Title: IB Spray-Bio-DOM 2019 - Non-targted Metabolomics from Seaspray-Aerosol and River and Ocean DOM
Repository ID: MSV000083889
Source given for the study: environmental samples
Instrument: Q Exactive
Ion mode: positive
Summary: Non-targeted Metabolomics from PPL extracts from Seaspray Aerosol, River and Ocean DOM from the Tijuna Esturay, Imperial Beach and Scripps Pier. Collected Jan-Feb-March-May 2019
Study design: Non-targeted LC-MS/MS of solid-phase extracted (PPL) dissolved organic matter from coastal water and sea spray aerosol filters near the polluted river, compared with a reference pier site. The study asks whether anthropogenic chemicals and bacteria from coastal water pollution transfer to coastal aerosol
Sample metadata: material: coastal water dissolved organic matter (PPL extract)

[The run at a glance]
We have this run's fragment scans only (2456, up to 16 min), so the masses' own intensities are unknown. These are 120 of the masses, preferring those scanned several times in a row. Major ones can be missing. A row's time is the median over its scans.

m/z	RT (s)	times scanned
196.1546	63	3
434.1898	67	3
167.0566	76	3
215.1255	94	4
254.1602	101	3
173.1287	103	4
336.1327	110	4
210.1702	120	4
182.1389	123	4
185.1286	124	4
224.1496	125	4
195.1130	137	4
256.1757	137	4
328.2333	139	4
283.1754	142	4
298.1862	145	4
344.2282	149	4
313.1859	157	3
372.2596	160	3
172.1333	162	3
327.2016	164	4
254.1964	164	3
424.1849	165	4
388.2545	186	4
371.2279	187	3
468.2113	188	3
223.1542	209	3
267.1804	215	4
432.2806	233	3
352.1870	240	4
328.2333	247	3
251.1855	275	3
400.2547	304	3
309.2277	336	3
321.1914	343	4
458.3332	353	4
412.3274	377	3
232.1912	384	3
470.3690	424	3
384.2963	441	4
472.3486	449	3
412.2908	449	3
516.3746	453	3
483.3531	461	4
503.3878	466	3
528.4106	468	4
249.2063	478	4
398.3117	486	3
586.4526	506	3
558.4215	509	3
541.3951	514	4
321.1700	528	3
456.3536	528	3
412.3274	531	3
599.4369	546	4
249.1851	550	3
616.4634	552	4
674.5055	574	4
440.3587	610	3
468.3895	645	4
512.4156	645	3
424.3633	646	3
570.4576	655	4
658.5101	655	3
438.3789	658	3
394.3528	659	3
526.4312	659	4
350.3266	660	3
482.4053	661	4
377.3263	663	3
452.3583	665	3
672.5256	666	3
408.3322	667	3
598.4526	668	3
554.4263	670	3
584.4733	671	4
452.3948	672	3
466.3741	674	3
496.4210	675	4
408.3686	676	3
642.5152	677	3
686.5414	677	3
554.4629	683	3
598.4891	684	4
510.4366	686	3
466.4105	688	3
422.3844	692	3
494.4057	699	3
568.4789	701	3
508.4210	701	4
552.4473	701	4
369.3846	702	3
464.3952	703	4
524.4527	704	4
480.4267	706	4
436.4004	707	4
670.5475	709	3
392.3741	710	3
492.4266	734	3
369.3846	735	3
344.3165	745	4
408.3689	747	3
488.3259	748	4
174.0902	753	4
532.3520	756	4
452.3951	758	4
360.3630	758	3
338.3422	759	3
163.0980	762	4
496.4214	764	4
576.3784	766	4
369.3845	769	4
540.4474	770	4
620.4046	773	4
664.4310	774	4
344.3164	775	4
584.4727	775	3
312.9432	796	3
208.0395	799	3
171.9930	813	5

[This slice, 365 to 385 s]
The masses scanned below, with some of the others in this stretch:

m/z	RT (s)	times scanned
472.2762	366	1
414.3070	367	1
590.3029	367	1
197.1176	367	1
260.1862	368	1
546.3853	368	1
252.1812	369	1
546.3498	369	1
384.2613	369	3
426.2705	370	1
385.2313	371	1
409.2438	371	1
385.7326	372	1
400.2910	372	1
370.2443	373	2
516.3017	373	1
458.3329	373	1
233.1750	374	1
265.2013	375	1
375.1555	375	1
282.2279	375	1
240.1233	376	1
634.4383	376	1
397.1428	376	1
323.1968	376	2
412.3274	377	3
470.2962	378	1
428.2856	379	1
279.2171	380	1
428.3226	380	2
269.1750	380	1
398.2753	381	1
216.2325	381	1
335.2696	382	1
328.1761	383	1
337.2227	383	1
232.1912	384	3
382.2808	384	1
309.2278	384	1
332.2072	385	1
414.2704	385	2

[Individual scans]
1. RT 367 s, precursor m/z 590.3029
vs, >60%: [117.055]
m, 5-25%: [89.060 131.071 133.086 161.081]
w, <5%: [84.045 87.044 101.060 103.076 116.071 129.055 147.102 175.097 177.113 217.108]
Candidate ion formulas, none certain: C24H48NO15+, score 0.76; C35H45NO5P+, score 0.08. Top candidate: [M+NH4]+ of C24H44O15. Assuming C24H48NO15+: fragments: 161.081 C7H13O4+, 131.071 C6H11O3+, 117.055 C5H9O3+, 89.060 C4H9O2+. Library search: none.

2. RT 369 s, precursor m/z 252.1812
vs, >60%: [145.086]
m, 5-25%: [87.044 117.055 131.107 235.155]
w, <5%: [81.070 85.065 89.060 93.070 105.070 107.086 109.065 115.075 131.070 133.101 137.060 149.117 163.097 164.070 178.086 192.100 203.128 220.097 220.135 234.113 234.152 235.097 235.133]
Ion formula probably C11H26NO5+. Another ion of the same compound would help confirm this. Much of the strong signal is not assigned to this ion.

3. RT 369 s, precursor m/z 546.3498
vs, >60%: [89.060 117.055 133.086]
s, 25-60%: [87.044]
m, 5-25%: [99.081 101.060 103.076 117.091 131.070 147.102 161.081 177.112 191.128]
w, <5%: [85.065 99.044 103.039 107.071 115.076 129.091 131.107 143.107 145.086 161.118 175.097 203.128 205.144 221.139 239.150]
Likely formula C24H48O12 ([M+NH4]+, ion C24H52NO12+). (p = 0.85).
Chance of each structure:
- C=COCCOCCOCCOCCOCCOCCOCCOCCOCCOCCOCCO as [M+NH4]+: 0.16
- C1COCCOCCOCCOCCOCCOCCOCCOCCOCCOCCOCCO1 as [M+NH4]+: 0.07
- NCCOCCOCCOCCOCCOCCOCCOCCOCCOCCOCCOCCO as [M+H]+: 0.05
- C=CCOCC(O)COCCOCCOCCOCCOCCOCCOCCOCCOCCO as [M+NH4]+ (in silico): 0.03
- something else: 0.69
Assigned peaks:
- 87.044 = C4H7O2+
- 89.060 = C4H9O2+
- 99.044 = C5H7O2+
- 99.081 = C6H11O+
- 101.060 = C5H9O2+
- 103.076 = C5H11O2+
- 117.055 = C5H9O3+
- 117.091 = C6H13O2+
- 131.070 = C6H11O3+
- 147.102 = C7H15O3+
- 161.081 = C7H13O4+
- 175.097 = C8H15O4+
- 177.112 = C8H17O4+
- 191.128 = C9H19O4+

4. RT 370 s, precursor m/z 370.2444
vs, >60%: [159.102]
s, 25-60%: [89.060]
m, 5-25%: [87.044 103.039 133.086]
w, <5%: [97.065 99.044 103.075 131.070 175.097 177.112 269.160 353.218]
Likely formula C16H32O8 ([M+NH4]+, ion C16H36NO8+). (p = 0.99).
Assigned peaks:
- 87.044 = C4H7O2+
- 89.060 = C4H9O2+
- 103.039 = C4H7O3+
- 159.102 = C8H15O3+
- 353.218 = C16H33O8+ loss of NH3

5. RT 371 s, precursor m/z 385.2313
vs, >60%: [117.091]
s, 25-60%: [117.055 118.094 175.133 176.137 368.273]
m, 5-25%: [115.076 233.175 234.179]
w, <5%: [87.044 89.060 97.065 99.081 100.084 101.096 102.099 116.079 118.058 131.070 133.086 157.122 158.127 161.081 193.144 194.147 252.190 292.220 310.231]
Low-mass fragments fit 117.091 C6H13O2+, 117.055 C5H9O3+, 115.076 C6H11O2+. No confident formula. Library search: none.

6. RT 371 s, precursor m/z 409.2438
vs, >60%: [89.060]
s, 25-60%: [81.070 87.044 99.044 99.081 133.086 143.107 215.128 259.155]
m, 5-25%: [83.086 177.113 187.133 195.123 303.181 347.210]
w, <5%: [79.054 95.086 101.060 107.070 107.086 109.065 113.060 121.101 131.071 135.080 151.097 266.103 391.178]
Likely formula C19H36O9 ([M+H]+, ion C19H37O9+). (p = 0.79).
Assigned peaks:
- 79.054 = C6H7+
- 81.070 = C6H9+
- 83.086 = C6H11+
- 87.044 = C4H7O2+
- 89.060 = C4H9O2+
- 99.044 = C5H7O2+
- 99.081 = C6H11O+
- 107.070 = C4H11O3+
- 107.086 = C8H11+
- 109.065 = C7H9O+
- 135.080 = C9H11O+
- 143.107 = C8H15O2+
- 177.113 = C8H17O4+
- 187.133 = C10H19O3+
- 195.123 = C8H19O5+
- 215.128 = C11H19O4+
- 259.155 = C13H23O5+
- 303.181 = C15H27O6+

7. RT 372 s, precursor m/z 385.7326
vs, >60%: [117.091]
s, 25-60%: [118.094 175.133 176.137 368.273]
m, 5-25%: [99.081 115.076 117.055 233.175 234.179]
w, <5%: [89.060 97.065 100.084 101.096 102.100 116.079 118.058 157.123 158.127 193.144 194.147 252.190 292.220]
Low-mass fragments fit 117.091 C6H13O2+, 117.055 C5H9O3+, 115.076 C6H11O2+, 99.081 C6H11O+. No confident formula. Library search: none.

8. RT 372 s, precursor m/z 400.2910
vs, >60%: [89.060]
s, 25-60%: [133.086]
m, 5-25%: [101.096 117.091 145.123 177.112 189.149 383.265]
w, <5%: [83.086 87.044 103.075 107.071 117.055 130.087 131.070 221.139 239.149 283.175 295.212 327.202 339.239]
[M+NH4]+ of C18H38O8, probably CCCCOCCOCCOCCOCCOCCOCCOCCO. (p = 0.72).
Chance of each structure for C18H38O8 [M+NH4]+:
- CCCCOCCOCCOCCOCCOCCOCCOCCO: 0.72
- something else: 0.28
Assigned peaks:
- 83.086 = C6H11+
- 89.060 = C4H9O2+ from *CCOCCO
- 101.096 = C6H13O+ from *CCOCCCC
- 117.091 = C6H13O2+ from *OCCOCCCC
- 145.123 = C8H17O2+ from *CCOCCOCCCC
- 177.112 = C8H17O4+ from *CCOCCOCCOCCO
- 189.149 = C10H21O3+ from *CCOCCOCCOCCCC
- 383.265 = C18H39O8+ loss of NH3

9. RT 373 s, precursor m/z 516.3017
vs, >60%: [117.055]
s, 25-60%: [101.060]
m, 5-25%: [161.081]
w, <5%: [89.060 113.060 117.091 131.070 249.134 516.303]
Likely formula C22H42O12 ([M+NH4]+, ion C22H46NO12+). (p = 0.98). Likely class: Carboxylic acids and derivatives.
Chance of each structure for C22H42O12 [M+NH4]+:
- CCOC(=O)CCOCCOCCOCCOCCOCCOCCOCCOCC(=O)OC: 0.06
- COC(=O)COCCOCCOCCOCCOCCOCCOCCOCCOCC(C)=O (in silico): 0.05
- COC(=O)CCCOCCOCCOCCOCCOCCOCCOCCOCC(=O)OC (in silico): 0.03
- something else: 0.86
Assigned peaks:
- 101.060 = C5H9O2+
- 117.055 = C5H9O3+
- 161.081 = C7H13O4+
- 516.303 = C22H46NO12+ precursor

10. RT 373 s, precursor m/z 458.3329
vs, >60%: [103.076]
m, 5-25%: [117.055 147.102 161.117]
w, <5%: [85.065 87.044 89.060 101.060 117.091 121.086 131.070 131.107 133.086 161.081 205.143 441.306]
Likely formula C21H44O9 ([M+NH4]+, ion C21H48NO9+). (p = 0.99).
Assigned peaks:
- 89.060 = C4H9O2+
- 103.076 = C5H11O2+
- 117.055 = C5H9O3+
- 147.102 = C7H15O3+
- 161.117 = C8H17O3+

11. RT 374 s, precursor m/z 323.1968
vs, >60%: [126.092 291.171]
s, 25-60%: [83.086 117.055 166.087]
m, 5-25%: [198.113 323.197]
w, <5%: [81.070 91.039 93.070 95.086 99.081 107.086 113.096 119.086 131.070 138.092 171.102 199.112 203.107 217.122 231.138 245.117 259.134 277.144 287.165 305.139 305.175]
The ion is C17H27N2O4+. A better scan would help confirm this. (p = 0.94).
Assigned peaks:
- 81.070 = C6H9+
- 83.086 = C6H11+
- 117.055 = C5H9O3+
- 126.092 = C7H12NO+
- 166.087 = C9H12NO2+
- 198.113 = C10H16NO3+
- 291.171 = C16H23N2O3+ loss of CH4O
- 323.197 = C17H27N2O4+ precursor

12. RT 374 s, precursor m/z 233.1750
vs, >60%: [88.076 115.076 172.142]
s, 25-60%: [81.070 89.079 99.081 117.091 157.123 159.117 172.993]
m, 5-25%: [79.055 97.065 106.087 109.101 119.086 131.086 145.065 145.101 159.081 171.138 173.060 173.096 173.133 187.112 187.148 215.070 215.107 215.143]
The ion is C12H25O4+. A better scan would help confirm this.

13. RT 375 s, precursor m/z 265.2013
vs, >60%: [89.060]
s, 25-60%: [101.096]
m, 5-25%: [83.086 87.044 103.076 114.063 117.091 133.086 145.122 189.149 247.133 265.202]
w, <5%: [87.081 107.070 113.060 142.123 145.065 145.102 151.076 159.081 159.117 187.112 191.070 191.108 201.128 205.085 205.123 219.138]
The ion is C13H29O5+. (p = 1.00). Likely class: Organooxygen compounds.
Assigned peaks:
- 83.086 = C6H11+
- 87.044 = C4H7O2+
- 89.060 = C4H9O2+
- 101.096 = C6H13O+
- 103.076 = C5H11O2+
- 113.060 = C6H9O2+
- 117.091 = C6H13O2+
- 145.122 = C8H17O2+
- 189.149 = C10H21O3+ loss of C3H8O2
- 265.202 = C13H29O5+ precursor

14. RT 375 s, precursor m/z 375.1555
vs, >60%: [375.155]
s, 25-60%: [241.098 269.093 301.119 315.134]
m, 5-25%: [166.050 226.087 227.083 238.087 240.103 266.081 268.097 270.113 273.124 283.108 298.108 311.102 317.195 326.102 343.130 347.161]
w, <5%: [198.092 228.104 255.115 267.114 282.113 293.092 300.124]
Likely formula C19H22N2O6 ([M+H]+, ion C19H23N2O6+). (p = 0.92).
Assigned peaks:
- 166.050 = C8H8NO3+
- 198.092 = C13H12NO+
- 226.087 = C14H12NO2+
- 238.087 = C15H12NO2+
- 240.103 = C15H14NO2+
- 241.098 = C14H13N2O2+
- 266.081 = C16H12NO3+
- 267.114 = C16H15N2O2+
- 268.097 = C16H14NO3+
- 269.093 = C15H13N2O3+
- 270.113 = C16H16NO3+
- 273.124 = C15H17N2O3+
- 282.113 = C17H16NO3+ loss of C2H7NO3
- 283.108 = C16H15N2O3+ loss of C3H8O3
- 293.092 = C17H13N2O3+
- 298.108 = C17H16NO4+ loss of C2H7NO2
- 300.124 = C17H18NO4+ loss of C2H5NO2
- 301.119 = C16H17N2O4+ loss of C3H6O2
- 311.102 = C17H15N2O4+
- 315.134 = C17H19N2O4+ loss of C2H4O2
- 326.102 = C18H16NO5+
- 343.130 = C18H19N2O5+ loss of CH4O
- 347.161 = C18H23N2O5+ loss of CO
- 375.155 = C19H23N2O6+ precursor

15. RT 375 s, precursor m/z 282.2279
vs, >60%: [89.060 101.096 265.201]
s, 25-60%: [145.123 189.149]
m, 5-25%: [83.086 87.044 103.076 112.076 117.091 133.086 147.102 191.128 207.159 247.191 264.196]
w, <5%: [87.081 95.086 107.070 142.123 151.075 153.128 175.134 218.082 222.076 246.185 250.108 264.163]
Likely formula C13H28O5 ([M+NH4]+, ion C13H32NO5+). (p = 0.99).
Chance of each structure for C13H28O5 [M+NH4]+:
- 1-[2-[2-(2-butoxyethoxy)ethoxy]ethoxy]propan-2-ol, CCCCOCCOCCOCCOCC(C)O: 0.18
- 3-[2-[2-(2-butoxyethoxy)ethoxy]ethoxy]propan-1-ol, CCCCOCCOCCOCCOCCCO (in silico): 0.05
- something else: 0.77
Assigned peaks:
- 83.086 = C6H11+
- 87.044 = C4H7O2+
- 89.060 = C4H9O2+
- 101.096 = C6H13O+
- 103.076 = C5H11O2+
- 107.070 = C4H11O3+
- 117.091 = C6H13O2+
- 145.123 = C8H17O2+
- 147.102 = C7H15O3+
- 189.149 = C10H21O3+
- 207.159 = C10H23O4+ loss of C3H9NO
- 247.191 = C13H27O4+ loss of H2O + NH3
- 265.201 = C13H29O5+ loss of NH3

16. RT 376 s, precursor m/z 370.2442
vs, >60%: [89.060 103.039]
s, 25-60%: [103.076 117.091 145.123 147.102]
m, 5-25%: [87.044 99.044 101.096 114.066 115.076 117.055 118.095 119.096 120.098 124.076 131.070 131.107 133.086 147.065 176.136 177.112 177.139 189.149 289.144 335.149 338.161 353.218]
Likely formula C16H32O8 ([M+NH4]+, ion C16H36NO8+). (p = 0.95).
Chance of each structure for C16H32O8 [M+NH4]+:
- CCCCOCCOCCOCCOCCOCCOCC(=O)O: 0.43
- something else: 0.57
Assigned peaks:
- 87.044 = C4H7O2+
- 89.060 = C4H9O2+
- 99.044 = C5H7O2+
- 101.096 = C6H13O+
- 103.039 = C4H7O3+
- 103.076 = C5H11O2+
- 115.076 = C6H11O2+
- 117.055 = C5H9O3+
- 117.091 = C6H13O2+
- 131.070 = C6H11O3+
- 131.107 = C7H15O2+
- 145.123 = C8H17O2+
- 147.065 = C6H11O4+
- 147.102 = C7H15O3+
- 177.112 = C8H17O4+
- 189.149 = C10H21O3+
- 353.218 = C16H33O8+ loss of NH3

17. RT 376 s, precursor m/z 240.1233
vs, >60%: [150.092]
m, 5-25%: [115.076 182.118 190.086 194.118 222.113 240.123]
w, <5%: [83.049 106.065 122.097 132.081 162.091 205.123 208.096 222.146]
Likely formula C12H17NO4 ([M+H]+, ion C12H18NO4+). (p = 1.00).
Assigned peaks:
- 115.076 = C6H11O2+
- 150.092 = C9H12NO+ loss of C3H6O3
- 162.091 = C10H12NO+ loss of C2H6O3
- 182.118 = C10H16NO2+ loss of C2H2O2
- 190.086 = C11H12NO2+
- 194.118 = C11H16NO2+ loss of CH2O2
- 222.113 = C12H16NO3+ loss of H2O
- 240.123 = C12H18NO4+ precursor

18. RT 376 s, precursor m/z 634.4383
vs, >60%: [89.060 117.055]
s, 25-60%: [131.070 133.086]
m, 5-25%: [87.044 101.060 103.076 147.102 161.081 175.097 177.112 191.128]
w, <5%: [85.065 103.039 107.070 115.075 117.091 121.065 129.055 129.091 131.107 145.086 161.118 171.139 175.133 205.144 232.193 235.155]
Likely formula C29H60O13 ([M+NH4]+, ion C29H64NO13+). (p = 0.81).
Chance of each structure for C29H60O13 [M+NH4]+:
- CCCCOCCOCCOCCOCCOCCOCCOCCOCCOCCOCCOCCOCCOC: 0.13
- something else: 0.87
Assigned peaks:
- 87.044 = C4H7O2+
- 89.060 = C4H9O2+
- 101.060 = C5H9O2+
- 103.076 = C5H11O2+
- 117.055 = C5H9O3+
- 131.070 = C6H11O3+
- 147.102 = C7H15O3+
- 161.081 = C7H13O4+
- 175.097 = C8H15O4+
- 177.112 = C8H17O4+
- 191.128 = C9H19O4+

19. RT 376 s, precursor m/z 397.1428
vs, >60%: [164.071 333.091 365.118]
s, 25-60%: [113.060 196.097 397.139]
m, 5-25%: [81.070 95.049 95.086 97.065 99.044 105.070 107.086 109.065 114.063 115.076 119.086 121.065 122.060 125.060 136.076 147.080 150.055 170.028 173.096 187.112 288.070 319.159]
Mass differences fit CH4O to 365.118. Candidate ion formulas, none certain: C18H25N2O6S+, score 0.62; C21H22ClN4O2+, score 0.16. Top candidate: [M+H]+ of C18H24N2O6S. Assuming C18H25N2O6S+: peaks explained: 365.118 C17H21N2O5S+, 333.091 C16H17N2O4S+, 288.070 C15H14NO3S+, 196.097 C10H14NO3+, 187.112 C13H15O+, 173.096 C12H13O+, 170.028 C7H8NO2S+, 164.071 C9H10NO2+, 150.055 C8H8NO2+, 147.080 C10H11O+, 136.076 C8H10NO+, 125.060 C7H9O2+, 122.060 C7H8NO+, 121.065 C8H9O+, 119.086 C9H11+, 115.076 C6H11O2+, 113.060 C6H9O2+, 109.065 C7H9O+, 107.086 C8H11+, 105.070 C8H9+, 99.044 C5H7O2+, 97.065 C6H9O+, 95.086 C7H11+, 95.049 C6H7O+, 81.070 C6H9+. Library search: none.

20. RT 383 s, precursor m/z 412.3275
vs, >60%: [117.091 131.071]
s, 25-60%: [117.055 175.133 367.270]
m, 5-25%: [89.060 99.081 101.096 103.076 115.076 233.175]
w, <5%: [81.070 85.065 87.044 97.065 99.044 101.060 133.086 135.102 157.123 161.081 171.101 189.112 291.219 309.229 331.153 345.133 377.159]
Likely formula C20H42O7 ([M+NH4]+, ion C20H46NO7+). A better scan would help confirm this. (p = 0.77).
Assigned peaks:
- 89.060 = C4H9O2+
- 99.081 = C6H11O+
- 101.096 = C6H13O+
- 103.076 = C5H11O2+
- 115.076 = C6H11O2+
- 117.055 = C5H9O3+
- 117.091 = C6H13O2+
- 131.071 = C6H11O3+
- 175.133 = C9H19O3+
- 367.270 = C18H39O7+ loss of C2H7N

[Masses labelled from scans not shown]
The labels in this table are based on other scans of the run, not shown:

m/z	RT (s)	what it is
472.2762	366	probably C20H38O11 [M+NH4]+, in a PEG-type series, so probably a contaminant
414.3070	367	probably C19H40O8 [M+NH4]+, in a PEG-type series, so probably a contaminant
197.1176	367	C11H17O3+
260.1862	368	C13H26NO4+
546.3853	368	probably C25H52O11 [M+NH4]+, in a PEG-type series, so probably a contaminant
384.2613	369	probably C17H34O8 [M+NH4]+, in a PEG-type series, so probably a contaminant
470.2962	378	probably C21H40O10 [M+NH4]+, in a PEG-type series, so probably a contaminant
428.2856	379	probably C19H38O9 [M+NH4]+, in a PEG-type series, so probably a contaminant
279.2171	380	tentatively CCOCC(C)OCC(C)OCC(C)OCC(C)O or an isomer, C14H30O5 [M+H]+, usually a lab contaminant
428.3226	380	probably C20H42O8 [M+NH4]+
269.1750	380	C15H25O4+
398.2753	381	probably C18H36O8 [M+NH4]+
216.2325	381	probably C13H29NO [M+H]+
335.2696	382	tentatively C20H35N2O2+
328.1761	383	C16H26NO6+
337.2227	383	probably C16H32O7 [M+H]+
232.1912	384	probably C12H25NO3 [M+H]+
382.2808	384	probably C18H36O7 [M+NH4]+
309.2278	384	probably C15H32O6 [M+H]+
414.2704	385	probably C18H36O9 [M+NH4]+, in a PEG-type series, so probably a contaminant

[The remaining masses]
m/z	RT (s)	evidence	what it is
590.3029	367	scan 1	unknown
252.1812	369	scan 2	tentatively C11H26NO5+ (the spectrum may be mixed), in a PEG-type series, so probably a contaminant
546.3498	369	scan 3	probably C24H48O12 [M+NH4]+, in a PEG-type series, so probably a contaminant
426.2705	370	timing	probably [M+NH4]+ of the molecule that gives 409.2438 (C19H36O9)
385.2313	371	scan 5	unknown
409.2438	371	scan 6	probably C19H36O9 [M+H]+
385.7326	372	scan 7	unknown
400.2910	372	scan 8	likely CCCCOCCOCCOCCOCCOCCOCCOCCO, C18H38O8 [M+NH4]+, usually a lab contaminant
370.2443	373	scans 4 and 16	probably C16H32O8 [M+NH4]+, in a PEG-type series, so probably a contaminant
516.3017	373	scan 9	probably C22H42O12 [M+NH4]+, in a PEG-type series, so probably a contaminant
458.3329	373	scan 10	probably C21H44O9 [M+NH4]+, in a PEG-type series, so probably a contaminant
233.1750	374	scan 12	probably C12H25O4+
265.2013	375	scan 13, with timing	probably [M+H]+ of the molecule that gives 282.2279 (C13H28O5), in a PEG-type series, so probably a contaminant
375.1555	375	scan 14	probably C19H22N2O6 [M+H]+
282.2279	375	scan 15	probably C13H28O5 [M+NH4]+, in a PEG-type series, so probably a contaminant
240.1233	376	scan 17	probably C12H17NO4 [M+H]+
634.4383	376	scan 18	probably C29H60O13 [M+NH4]+
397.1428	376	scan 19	unknown
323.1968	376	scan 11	probably C17H27N2O4+
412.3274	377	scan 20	probably C20H42O7 [M+NH4]+
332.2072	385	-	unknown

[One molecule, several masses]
- At 371 s, 2 masses probably come from one molecule, C19H36O9: 409.2438 [M+H]+ and 426.2705 [M+NH4]+.
- At 375 s, 2 masses probably come from one molecule, C13H28O5, in a PEG-type series, so probably a contaminant: 282.2279 [M+NH4]+ and 265.2013 [M+H]+.